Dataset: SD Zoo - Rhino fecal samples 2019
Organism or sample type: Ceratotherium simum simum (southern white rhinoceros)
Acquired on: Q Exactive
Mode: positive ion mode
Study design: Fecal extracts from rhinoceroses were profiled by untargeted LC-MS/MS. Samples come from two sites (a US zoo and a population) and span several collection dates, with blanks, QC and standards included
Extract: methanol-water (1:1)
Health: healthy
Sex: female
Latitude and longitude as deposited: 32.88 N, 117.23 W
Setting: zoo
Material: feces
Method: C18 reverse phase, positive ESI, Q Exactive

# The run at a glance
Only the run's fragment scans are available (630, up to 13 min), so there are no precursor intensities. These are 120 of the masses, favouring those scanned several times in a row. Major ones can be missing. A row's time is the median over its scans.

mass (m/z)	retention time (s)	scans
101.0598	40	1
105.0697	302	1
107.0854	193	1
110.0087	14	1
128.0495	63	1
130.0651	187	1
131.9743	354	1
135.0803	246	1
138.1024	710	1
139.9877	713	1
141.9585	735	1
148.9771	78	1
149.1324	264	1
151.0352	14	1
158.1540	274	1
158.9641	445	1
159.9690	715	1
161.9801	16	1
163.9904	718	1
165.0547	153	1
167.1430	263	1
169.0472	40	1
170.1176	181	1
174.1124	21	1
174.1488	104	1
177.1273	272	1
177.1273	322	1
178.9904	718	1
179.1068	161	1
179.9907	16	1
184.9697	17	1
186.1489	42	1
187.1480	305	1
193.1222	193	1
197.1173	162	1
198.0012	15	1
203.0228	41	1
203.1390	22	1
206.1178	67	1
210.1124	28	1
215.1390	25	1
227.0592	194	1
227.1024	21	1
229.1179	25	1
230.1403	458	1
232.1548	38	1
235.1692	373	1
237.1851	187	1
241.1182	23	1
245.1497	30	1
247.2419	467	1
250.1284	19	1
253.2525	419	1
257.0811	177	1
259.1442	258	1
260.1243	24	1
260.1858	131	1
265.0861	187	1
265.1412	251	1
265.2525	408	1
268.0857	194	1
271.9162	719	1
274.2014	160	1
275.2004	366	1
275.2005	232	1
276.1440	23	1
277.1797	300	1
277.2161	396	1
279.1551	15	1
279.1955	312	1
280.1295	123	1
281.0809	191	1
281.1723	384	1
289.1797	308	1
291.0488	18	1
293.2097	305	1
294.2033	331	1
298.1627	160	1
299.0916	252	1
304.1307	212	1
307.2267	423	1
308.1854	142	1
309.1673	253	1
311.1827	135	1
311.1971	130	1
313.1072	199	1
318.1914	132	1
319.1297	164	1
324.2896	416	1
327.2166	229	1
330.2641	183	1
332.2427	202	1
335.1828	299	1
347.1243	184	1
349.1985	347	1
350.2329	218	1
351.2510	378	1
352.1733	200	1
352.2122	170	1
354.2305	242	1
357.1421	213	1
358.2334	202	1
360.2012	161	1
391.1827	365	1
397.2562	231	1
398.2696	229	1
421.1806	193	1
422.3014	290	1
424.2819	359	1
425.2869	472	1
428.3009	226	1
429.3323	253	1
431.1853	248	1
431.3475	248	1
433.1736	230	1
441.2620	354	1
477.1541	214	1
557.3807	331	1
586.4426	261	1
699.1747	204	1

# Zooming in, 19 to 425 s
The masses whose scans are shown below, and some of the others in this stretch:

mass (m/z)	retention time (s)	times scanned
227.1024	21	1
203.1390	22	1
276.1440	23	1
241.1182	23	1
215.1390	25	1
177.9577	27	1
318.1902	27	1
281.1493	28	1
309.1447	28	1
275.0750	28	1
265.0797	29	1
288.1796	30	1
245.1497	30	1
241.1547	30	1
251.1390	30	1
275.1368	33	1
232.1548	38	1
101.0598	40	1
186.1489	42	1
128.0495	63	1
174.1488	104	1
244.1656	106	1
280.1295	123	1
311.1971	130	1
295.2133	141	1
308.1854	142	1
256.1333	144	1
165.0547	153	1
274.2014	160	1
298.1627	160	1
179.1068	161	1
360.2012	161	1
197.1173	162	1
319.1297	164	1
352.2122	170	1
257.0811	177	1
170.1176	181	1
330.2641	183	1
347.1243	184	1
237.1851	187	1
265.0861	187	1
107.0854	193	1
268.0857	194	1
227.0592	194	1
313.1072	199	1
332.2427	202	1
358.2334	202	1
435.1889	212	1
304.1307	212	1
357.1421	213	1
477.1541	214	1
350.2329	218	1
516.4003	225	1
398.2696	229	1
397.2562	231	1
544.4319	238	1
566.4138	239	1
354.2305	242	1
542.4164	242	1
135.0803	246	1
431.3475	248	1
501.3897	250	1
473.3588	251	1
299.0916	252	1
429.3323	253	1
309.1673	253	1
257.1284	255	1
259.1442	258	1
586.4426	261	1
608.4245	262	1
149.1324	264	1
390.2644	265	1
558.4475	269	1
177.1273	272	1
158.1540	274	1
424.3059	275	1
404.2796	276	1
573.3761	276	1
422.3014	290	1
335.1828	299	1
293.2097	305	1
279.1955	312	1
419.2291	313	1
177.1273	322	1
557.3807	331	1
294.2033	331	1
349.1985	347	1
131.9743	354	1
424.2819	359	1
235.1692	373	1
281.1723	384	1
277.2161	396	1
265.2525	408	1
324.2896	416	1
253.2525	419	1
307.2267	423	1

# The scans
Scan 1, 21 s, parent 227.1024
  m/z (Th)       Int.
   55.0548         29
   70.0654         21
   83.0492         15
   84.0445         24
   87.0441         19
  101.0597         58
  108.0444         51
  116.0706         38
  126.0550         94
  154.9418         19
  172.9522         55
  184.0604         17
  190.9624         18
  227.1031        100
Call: Composition C10H15N2O4+; not identified further. Estimated probability 0.99.
Peak assignments:
55.0548 C4H7+
70.0654 C4H8N+
83.0492 C5H7O+
84.0445 C4H6NO+
87.0441 C4H7O2+
101.0597 C5H9O2+
108.0444 C6H6NO+
116.0706 C5H10NO2+
126.0550 C6H8NO2+
184.0604 C8H10NO4+
227.1031 C10H15N2O4+ precursor

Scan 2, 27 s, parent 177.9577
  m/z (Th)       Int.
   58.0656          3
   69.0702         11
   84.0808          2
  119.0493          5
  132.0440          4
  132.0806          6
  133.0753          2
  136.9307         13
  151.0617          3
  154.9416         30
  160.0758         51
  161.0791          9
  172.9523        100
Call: Likely inorganic or metal-containing ion. Estimated probability 0.80.

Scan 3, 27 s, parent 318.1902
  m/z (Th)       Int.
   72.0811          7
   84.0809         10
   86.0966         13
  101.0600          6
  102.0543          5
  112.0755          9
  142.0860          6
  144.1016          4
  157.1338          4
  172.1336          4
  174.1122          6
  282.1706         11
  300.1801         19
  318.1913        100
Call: Tentative composition C15H28NO6+. A better scan would help confirm this. Estimated probability 0.77.
Peak assignments:
72.0811 C4H10N+
84.0809 C5H10N+
86.0966 C5H12N+
101.0600 C5H9O2+
102.0543 C4H8NO2+
112.0755 C6H10NO+
142.0860 C7H12NO2+
144.1016 C7H14NO2+
172.1336 C9H18NO2+
174.1122 C8H16NO3+
282.1706 C15H24NO4+
300.1801 C15H26NO5+
318.1913 C15H28NO6+ precursor
Possible structures for C15H27NO6 [M+H]+ (probability):
CC(C)C(O)(C(=O)OCC1CC[N+]2([O-])CCC(O)C12)C(C)O (17%)
CC(C)C(O)(C(=O)OC1CC[N+]2([O-])CCC(CO)C12)C(C)O (11%)
something else (72%)

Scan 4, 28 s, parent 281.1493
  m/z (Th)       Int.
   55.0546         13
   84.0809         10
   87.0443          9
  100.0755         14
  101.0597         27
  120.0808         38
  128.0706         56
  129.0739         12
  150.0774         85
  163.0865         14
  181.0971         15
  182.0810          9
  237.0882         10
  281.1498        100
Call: Tentative composition C14H21N2O4+. Another ion of the same compound would help confirm this. Estimated probability 0.81.
Peak assignments:
55.0546 C4H7+
84.0809 C5H10N+
87.0443 C4H7O2+
100.0755 C5H10NO+
101.0597 C5H9O2+
120.0808 C8H10N+
128.0706 C6H10NO2+
163.0865 C9H11N2O+
181.0971 C9H13N2O2+
182.0810 C9H12NO3+
281.1498 C14H21N2O4+ precursor

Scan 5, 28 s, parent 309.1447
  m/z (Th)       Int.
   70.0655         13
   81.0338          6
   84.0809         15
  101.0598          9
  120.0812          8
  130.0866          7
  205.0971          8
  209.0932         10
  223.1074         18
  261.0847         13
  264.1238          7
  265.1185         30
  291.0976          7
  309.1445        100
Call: Tentative composition C15H21N2O5+. Estimated probability 0.71.
Peak assignments:
70.0655 C4H8N+
81.0338 C5H5O+
84.0809 C5H10N+
101.0598 C5H9O2+
120.0812 C8H10N+
130.0866 C6H12NO2+
205.0971 C11H13N2O2+
223.1074 C11H15N2O3+
264.1238 C14H18NO4+
265.1185 C13H17N2O4+
309.1445 C15H21N2O5+ precursor

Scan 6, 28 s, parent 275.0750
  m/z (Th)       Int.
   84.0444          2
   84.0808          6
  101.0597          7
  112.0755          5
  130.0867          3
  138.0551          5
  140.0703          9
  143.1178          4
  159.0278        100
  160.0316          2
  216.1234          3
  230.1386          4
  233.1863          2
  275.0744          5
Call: [M+Na]+ of C10H12N4O4; a weak lead is Deoxyinosine, O=c1[nH]cnc2c1ncn2C1CC(O)C(CO)O1 or something close to it. Estimated probability 0.62. Likely class: Purine nucleosides.
Peak assignments:
84.0808 C5H10N+
101.0597 C5H9O2+
112.0755 C6H10NO+
138.0551 C7H8NO2+
140.0703 C7H10NO2+
159.0278 C5H4N4NaO+
275.0744 C10H12N4NaO4+ precursor
Possible structures for C10H12N4O4 [M+Na]+ (probability):
Deoxyinosine, O=c1[nH]cnc2c1ncn2C1CC(O)C(CO)O1 (47%)
something else (53%)

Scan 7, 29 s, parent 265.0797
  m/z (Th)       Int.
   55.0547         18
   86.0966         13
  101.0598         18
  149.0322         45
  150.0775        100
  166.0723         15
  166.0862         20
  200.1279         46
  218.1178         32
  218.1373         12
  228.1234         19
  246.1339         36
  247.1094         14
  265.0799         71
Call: Composition C10H14N2NaO5+; not identified further.

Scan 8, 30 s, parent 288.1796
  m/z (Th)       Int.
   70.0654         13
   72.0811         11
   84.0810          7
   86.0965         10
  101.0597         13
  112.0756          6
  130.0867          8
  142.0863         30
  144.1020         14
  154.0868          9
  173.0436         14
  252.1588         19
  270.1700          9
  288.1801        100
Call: Tentative composition C14H26NO5+. A better scan would help confirm this. Estimated probability 0.66.
Peak assignments:
70.0654 C4H8N+
72.0811 C4H10N+
84.0810 C5H10N+
86.0965 C5H12N+
101.0597 C5H9O2+
112.0756 C6H10NO+
130.0867 C6H12NO2+
142.0863 C7H12NO2+
144.1020 C7H14NO2+
154.0868 C8H12NO2+
173.0436 C7H9O5+
252.1588 C14H22NO3+
270.1700 C14H24NO4+
288.1801 C14H26NO5+ precursor

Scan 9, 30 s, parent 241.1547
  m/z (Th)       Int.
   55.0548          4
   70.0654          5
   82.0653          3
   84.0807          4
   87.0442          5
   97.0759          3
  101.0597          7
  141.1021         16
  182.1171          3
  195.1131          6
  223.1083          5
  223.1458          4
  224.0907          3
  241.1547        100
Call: C12H21N2O3+; most likely C12H20N2O3 as [M+H]+. No structure assigned. Estimated probability 0.80.
Peak assignments:
55.0548 C4H7+
70.0654 C4H8N+
82.0653 C5H8N+
84.0807 C5H10N+
87.0442 C4H7O2+
97.0759 C5H9N2+
101.0597 C5H9O2+
141.1021 C7H13N2O+
182.1171 C10H16NO2+
195.1131 C10H15N2O2+
241.1547 C12H21N2O3+ precursor

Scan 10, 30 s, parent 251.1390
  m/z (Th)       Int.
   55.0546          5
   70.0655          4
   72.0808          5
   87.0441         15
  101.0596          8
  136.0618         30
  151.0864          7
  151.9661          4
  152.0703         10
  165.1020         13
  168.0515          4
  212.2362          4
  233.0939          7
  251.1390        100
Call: Composition C13H19N2O3+; not identified further. Another ion of the same compound would help confirm this. Estimated probability 0.97.
Peak assignments:
55.0546 C4H7+
70.0655 C4H8N+
72.0808 C4H10N+
87.0441 C4H7O2+
101.0596 C5H9O2+
151.0864 C8H11N2O+
152.0703 C8H10NO2+
165.1020 C9H13N2O+
251.1390 C13H19N2O3+ precursor

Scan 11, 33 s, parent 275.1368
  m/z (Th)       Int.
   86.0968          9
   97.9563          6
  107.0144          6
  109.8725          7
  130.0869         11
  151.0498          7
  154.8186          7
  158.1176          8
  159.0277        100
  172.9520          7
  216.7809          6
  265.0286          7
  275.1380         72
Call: Tentative composition C13H20N2NaO3+. Another ion of the same compound would help confirm this.

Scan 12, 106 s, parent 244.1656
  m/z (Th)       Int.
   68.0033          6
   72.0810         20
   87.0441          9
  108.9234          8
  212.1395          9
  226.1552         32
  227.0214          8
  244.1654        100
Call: Tentative composition C11H22N3O3+. Estimated probability 0.77.
Peak assignments:
72.0810 C4H10N+
87.0441 C4H7O2+
212.1395 C10H18N3O2+
226.1552 C11H20N3O2+
244.1654 C11H22N3O3+ precursor

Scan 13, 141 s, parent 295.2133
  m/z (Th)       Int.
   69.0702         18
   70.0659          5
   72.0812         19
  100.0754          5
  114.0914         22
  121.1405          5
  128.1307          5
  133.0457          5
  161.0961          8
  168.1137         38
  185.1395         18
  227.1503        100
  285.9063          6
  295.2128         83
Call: Precursor loses C5H8 to 227.1503. By mass alone: 114.0914 C6H12NO+, 72.0812 C4H10N+, 69.0702 C5H9+.

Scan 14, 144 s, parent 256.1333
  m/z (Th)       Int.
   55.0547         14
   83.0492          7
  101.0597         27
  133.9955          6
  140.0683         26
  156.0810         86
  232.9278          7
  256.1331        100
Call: C16H18NO2+; most likely C16H18NO2 as [M]+. No structure assigned. Estimated probability 0.95. Likely class: Pyridines and derivatives.
Peak assignments:
55.0547 C4H7+
83.0492 C5H7O+
101.0597 C5H9O2+
156.0810 C11H10N+
256.1331 C16H18NO2+ precursor
Possible structures for C16H18NO2 [M]+ (probability):
O=C(O)CCCC[n+]1ccc(-c2ccccc2)cc1 (in silico) (18%)
O=C(O)CCCC[n+]1cccc(-c2ccccc2)c1 (in silico) (3%)
something else (79%)

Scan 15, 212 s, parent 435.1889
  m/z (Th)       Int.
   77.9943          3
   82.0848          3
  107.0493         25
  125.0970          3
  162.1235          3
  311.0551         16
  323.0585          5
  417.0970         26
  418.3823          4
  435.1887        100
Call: By mass alone: 162.1235 C6H16N3O2+, 107.0493 C7H7O+.

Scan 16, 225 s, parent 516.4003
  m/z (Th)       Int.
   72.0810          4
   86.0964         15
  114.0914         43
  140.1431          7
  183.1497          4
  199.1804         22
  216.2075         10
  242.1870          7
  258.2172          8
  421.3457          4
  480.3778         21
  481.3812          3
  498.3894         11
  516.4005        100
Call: C27H54N3O6+; most likely C27H53N3O6 as [M+H]+. No structure assigned. Estimated probability 0.70.
Peak assignments:
72.0810 C4H10N+
86.0964 C5H12N+
114.0914 C6H12NO+
140.1431 C9H18N+
183.1497 C10H19N2O+
199.1804 C11H23N2O+
216.2075 C11H26N3O+
242.1870 C12H24N3O2+
258.2172 C13H28N3O2+
498.3894 C27H52N3O5+
516.4005 C27H54N3O6+ precursor

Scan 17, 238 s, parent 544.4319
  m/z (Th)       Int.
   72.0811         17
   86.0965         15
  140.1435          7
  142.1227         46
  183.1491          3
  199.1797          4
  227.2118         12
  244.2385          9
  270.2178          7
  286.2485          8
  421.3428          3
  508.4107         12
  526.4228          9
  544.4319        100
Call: C29H58N3O6+; most likely C29H57N3O6 as [M+H]+. No structure assigned. Estimated probability 0.72.
Peak assignments:
72.0811 C4H10N+
86.0965 C5H12N+
140.1435 C9H18N+
142.1227 C8H16NO+
183.1491 C10H19N2O+
199.1797 C11H23N2O+
227.2118 C13H27N2O+
244.2385 C13H30N3O+
270.2178 C14H28N3O2+
286.2485 C15H32N3O2+
508.4107 C29H54N3O4+
526.4228 C29H56N3O5+
544.4319 C29H58N3O6+ precursor

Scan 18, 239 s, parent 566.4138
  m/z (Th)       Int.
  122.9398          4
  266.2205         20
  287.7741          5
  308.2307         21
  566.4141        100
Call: Comes out with scan 17, and the two masses fit one molecule, C29H57N3O6, as [M+H]+ there and [M+Na]+ here. That would make the ion C29H57N3NaO6+.
Peak assignments:
266.2205 C13H29N3NaO+
308.2307 C15H31N3NaO2+
566.4141 C29H57N3NaO6+ precursor

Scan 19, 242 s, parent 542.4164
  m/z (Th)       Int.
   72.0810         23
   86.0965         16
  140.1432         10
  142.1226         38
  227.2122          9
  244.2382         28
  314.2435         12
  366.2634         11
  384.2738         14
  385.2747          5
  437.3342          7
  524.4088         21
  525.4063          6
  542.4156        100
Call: Composition C29H56N3O6+; not identified further. Estimated probability 0.97.
Peak assignments:
72.0810 C4H10N+
86.0965 C5H12N+
140.1432 C9H18N+
142.1226 C8H16NO+
227.2122 C13H27N2O+
244.2382 C13H30N3O+
314.2435 C16H32N3O3+
366.2634 C21H36NO4+
384.2738 C21H38NO5+
542.4156 C29H56N3O6+ precursor

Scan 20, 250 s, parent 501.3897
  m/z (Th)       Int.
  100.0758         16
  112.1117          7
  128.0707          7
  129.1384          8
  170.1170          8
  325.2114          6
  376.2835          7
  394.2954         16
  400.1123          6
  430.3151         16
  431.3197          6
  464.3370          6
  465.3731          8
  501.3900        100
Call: Tentative composition C27H53N2O6+. A better scan would help confirm this.

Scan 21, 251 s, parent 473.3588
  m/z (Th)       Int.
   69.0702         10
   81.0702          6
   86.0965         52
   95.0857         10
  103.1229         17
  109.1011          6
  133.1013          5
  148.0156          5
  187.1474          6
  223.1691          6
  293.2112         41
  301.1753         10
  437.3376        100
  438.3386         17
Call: Precursor loses 2 H2O to 437.3376. By mass alone: 133.1013 C10H13+, 109.1011 C8H13+, 103.1229 C5H15N2+, 95.0857 C7H11+, 86.0965 C5H12N+, 81.0702 C6H9+, 69.0702 C5H9+. Commonly read as 86.0965 (leucine or isoleucine immonium), though other structures fit. Candidate ion formulas, none certain: C25H49N2O6+ 0.19.

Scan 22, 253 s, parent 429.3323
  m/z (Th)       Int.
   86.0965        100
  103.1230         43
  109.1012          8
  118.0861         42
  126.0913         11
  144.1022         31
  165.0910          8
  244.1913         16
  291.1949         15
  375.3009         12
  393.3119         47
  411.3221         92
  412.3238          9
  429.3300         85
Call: Tentative composition C23H45N2O5+. Estimated probability 0.70.
Peak assignments:
86.0965 C5H12N+
103.1230 C5H15N2+
109.1012 C8H13+
118.0861 C5H12NO2+
126.0913 C7H12NO+
144.1022 C7H14NO2+
165.0910 C10H13O2+
244.1913 C13H26NO3+
375.3009 C23H39N2O2+
393.3119 C23H41N2O3+
411.3221 C23H43N2O4+
429.3300 C23H45N2O5+ precursor
Possible structures for C23H44N2O5 [M+H]+ (probability):
NCCCCCNC(=O)CCCCCCCC(O)C(O)CC=CCCCCC(=O)O (in silico) (7%)
CCNCC(O)(CCCCCCCC(CC=O)CC1CCC(O)C(C)N1)CC(=O)O (4%)
something else (89%)

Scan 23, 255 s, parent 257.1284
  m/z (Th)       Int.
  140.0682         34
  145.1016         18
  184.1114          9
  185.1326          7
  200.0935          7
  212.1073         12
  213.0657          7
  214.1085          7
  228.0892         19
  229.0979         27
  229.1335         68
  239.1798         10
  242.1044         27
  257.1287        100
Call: Composition C15H17N2O2+; not identified further. Estimated probability 1.00.
Peak assignments:
145.1016 C11H13+
184.1114 C13H14N+
185.1326 C14H17+
200.0935 C12H12N2O+•
212.1073 C14H14NO+
213.0657 C12H9N2O2+
228.0892 C13H12N2O2+•
229.0979 C13H13N2O2+
229.1335 C14H17N2O+
242.1044 C14H14N2O2+•
257.1287 C15H17N2O2+ precursor

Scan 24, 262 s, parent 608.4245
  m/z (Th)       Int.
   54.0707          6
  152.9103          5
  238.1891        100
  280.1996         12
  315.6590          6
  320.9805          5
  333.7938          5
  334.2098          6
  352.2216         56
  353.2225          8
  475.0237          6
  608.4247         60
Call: Tentative composition C31H59N3NaO7+. Another ion of the same compound would help confirm this. Estimated probability 0.80.
Peak assignments:
238.1891 C11H25N3NaO+
280.1996 C13H27N3NaO2+
334.2098 C16H29N3NaO3+
352.2216 C16H31N3NaO4+
608.4247 C31H59N3NaO7+ precursor

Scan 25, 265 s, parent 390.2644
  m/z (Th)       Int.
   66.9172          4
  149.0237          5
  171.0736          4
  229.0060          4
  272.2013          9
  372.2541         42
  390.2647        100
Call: C23H36NO4+; most likely C23H35NO4 as [M+H]+. No structure assigned. Estimated probability 0.83.
Peak assignments:
149.0237 C8H5O3+
272.2013 C18H26NO+
372.2541 C23H34NO3+
390.2647 C23H36NO4+ precursor

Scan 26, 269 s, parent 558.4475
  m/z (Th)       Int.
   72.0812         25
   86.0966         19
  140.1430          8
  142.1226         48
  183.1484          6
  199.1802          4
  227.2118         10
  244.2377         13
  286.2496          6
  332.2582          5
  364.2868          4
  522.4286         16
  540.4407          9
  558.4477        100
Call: By mass alone: 142.1226 C8H16NO+, 140.1430 C9H18N+, 86.0966 C5H12N+, 72.0812 C4H10N+. Commonly read as 86.0966 (leucine or isoleucine immonium), though other structures fit.

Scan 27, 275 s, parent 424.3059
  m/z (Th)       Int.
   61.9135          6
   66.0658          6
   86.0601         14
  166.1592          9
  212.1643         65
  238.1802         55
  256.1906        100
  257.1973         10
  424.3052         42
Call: Tentative composition C24H42NO5+. Estimated probability 0.66.
Peak assignments:
86.0601 C4H8NO+
166.1592 C11H20N+
212.1643 C12H22NO2+
238.1802 C14H24NO2+
256.1906 C14H26NO3+
424.3052 C24H42NO5+ precursor

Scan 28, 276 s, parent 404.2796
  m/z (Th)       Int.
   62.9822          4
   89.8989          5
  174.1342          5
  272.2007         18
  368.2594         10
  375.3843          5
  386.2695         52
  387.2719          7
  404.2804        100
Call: C24H38NO4+; most likely C24H37NO4 as [M+H]+. No structure assigned. Estimated probability 0.90.
Peak assignments:
272.2007 C18H26NO+
368.2594 C24H34NO2+
386.2695 C24H36NO3+
404.2804 C24H38NO4+ precursor

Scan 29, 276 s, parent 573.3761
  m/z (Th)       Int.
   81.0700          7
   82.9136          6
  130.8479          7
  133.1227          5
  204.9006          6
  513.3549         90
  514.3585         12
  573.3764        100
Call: Tentative composition C32H54NaO7+. Estimated probability 0.86.
Peak assignments:
81.0700 C6H9+
133.1227 C7H17O2+
513.3549 C30H50NaO5+
573.3764 C32H54NaO7+ precursor

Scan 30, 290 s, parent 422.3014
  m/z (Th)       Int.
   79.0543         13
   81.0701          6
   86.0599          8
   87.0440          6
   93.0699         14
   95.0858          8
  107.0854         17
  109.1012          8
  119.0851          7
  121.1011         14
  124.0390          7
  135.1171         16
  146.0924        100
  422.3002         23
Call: Tentative composition C23H40N3O4+. Estimated probability 0.75.
Peak assignments:
79.0543 C6H7+
81.0701 C6H9+
86.0599 C4H8NO+
87.0440 C4H7O2+
93.0699 C7H9+
95.0858 C7H11+
107.0854 C8H11+
109.1012 C8H13+
119.0851 C9H11+
121.1011 C9H13+
124.0390 C6H6NO2+
135.1171 C10H15+
146.0924 C5H12N3O2+
422.3002 C23H40N3O4+ precursor

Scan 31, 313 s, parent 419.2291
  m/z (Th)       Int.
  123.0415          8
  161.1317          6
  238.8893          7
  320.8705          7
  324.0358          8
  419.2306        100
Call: Tentative composition C24H32N2NaO3+. Another ion of the same compound would help confirm this.

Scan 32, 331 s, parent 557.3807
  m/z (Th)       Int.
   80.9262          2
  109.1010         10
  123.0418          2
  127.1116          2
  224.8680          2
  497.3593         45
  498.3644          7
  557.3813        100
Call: C32H54NaO6+; most likely C32H54O6 as [M+Na]+. No structure assigned. Estimated probability 0.70.
Peak assignments:
109.1010 C8H13+
123.0418 C5H8NaO2+
127.1116 C8H15O+
497.3593 C30H50NaO4+
557.3813 C32H54NaO6+ precursor
Possible structures for C32H54O6 [M+Na]+ (probability):
Concentricol D, CC(=O)OCC(C)=CCCC1(C)C2CCC(C)(O2)C1CCC=C(C)CCC(O)C(C)(O)CCC=C(C)CO (19%)
CC(=O)OC1CC(C)C(O)(CCC2=CC(=O)OC2)C2(CCCC(C)CCCC(C)C)C(O)CCC(C)(C)C12 (4%)
something else (77%)

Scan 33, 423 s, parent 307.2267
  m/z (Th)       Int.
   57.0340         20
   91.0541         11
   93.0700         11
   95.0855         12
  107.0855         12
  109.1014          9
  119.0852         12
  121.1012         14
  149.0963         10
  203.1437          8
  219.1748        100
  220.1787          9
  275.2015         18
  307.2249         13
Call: Composition C19H31O3+; not identified further. Estimated probability 1.00.
Peak assignments:
57.0340 C3H5O+
91.0541 C7H7+
93.0700 C7H9+
95.0855 C7H11+
107.0855 C8H11+
109.1014 C8H13+
119.0852 C9H11+
121.1012 C9H13+
149.0963 C10H13O+
203.1437 C14H19O+
219.1748 C15H23O+
275.2015 C18H27O2+
307.2249 C19H31O3+ precursor

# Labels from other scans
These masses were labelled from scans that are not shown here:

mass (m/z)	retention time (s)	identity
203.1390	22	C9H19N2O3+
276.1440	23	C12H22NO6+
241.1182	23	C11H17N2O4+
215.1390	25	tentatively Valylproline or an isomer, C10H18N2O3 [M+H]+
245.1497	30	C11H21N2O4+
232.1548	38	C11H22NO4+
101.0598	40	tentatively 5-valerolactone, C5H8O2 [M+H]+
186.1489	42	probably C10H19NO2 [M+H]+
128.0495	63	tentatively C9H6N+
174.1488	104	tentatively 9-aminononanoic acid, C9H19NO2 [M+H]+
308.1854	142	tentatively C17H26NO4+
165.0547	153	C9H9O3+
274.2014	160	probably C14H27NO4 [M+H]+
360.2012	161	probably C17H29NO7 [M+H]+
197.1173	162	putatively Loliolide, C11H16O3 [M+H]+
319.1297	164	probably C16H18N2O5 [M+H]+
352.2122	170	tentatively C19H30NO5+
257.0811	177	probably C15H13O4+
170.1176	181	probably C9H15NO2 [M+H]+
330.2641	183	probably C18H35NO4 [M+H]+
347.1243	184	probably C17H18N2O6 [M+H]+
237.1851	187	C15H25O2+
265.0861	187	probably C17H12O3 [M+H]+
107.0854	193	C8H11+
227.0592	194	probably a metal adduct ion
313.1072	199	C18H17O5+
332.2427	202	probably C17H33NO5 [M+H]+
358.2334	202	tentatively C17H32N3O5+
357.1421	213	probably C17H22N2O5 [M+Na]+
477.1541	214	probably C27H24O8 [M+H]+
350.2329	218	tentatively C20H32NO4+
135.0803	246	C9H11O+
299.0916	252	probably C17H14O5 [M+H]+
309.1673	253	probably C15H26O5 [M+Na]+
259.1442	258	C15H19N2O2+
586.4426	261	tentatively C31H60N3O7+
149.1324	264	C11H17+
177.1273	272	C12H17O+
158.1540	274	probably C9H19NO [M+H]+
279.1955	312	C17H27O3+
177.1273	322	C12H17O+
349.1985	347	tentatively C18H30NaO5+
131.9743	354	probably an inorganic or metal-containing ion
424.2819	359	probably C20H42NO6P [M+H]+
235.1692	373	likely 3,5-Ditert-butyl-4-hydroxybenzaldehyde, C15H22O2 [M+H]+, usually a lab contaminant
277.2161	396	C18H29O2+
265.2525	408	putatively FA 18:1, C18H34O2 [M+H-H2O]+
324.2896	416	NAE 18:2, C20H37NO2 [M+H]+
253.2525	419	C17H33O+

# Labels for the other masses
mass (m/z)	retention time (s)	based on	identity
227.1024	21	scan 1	C10H15N2O4+
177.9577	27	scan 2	probably an inorganic or metal-containing ion
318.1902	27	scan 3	tentatively C15H28NO6+
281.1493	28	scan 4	tentatively C14H21N2O4+
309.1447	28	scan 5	tentatively C15H21N2O5+
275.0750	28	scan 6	tentatively Deoxyinosine or an isomer, C10H12N4O4 [M+Na]+
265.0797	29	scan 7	probably C10H14N2NaO5+
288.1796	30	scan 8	tentatively C14H26NO5+
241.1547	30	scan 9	probably C12H20N2O3 [M+H]+
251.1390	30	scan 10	probably C13H19N2O3+
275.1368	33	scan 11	tentatively C13H20N2NaO3+
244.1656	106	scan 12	tentatively C11H22N3O3+
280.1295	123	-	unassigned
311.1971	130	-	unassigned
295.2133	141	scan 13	unassigned
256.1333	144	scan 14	probably C16H18NO2 [M]+
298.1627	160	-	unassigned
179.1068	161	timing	probably [M+H-H2O]+ of the molecule that gives 197.1173 (putatively Loliolide)
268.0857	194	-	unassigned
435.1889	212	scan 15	unassigned
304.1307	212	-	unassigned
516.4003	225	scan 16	probably C27H53N3O6 [M+H]+
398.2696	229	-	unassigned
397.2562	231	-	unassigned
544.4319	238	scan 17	probably C29H57N3O6 [M+H]+
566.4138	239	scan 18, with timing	probably [M+Na]+ of the molecule that gives 544.4319 (C29H57N3O6)
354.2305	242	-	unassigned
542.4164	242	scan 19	C29H56N3O6+
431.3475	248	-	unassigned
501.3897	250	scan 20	tentatively C27H53N2O6+
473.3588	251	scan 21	unassigned
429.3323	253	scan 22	tentatively C23H45N2O5+
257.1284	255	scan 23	C15H17N2O2+
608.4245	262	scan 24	tentatively C31H59N3NaO7+
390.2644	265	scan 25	probably C23H35NO4 [M+H]+
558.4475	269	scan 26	unassigned
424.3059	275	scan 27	tentatively C24H42NO5+
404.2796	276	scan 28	probably C24H37NO4 [M+H]+
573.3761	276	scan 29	tentatively C32H54NaO7+
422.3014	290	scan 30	tentatively C23H40N3O4+
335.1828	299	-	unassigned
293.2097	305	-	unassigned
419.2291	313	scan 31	tentatively C24H32N2NaO3+
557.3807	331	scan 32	probably C32H54O6 [M+Na]+
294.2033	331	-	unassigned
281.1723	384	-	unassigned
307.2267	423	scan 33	C19H31O3+

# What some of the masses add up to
- At 162 s, 2 masses probably come from one molecule, putatively Loliolide (C11H16O3): 197.1173 [M+H]+ and 179.1068 [M+H-H2O]+.
- At 238 s, 2 masses probably come from one molecule, C29H57N3O6: 544.4319 [M+H]+ and 566.4138 [M+Na]+.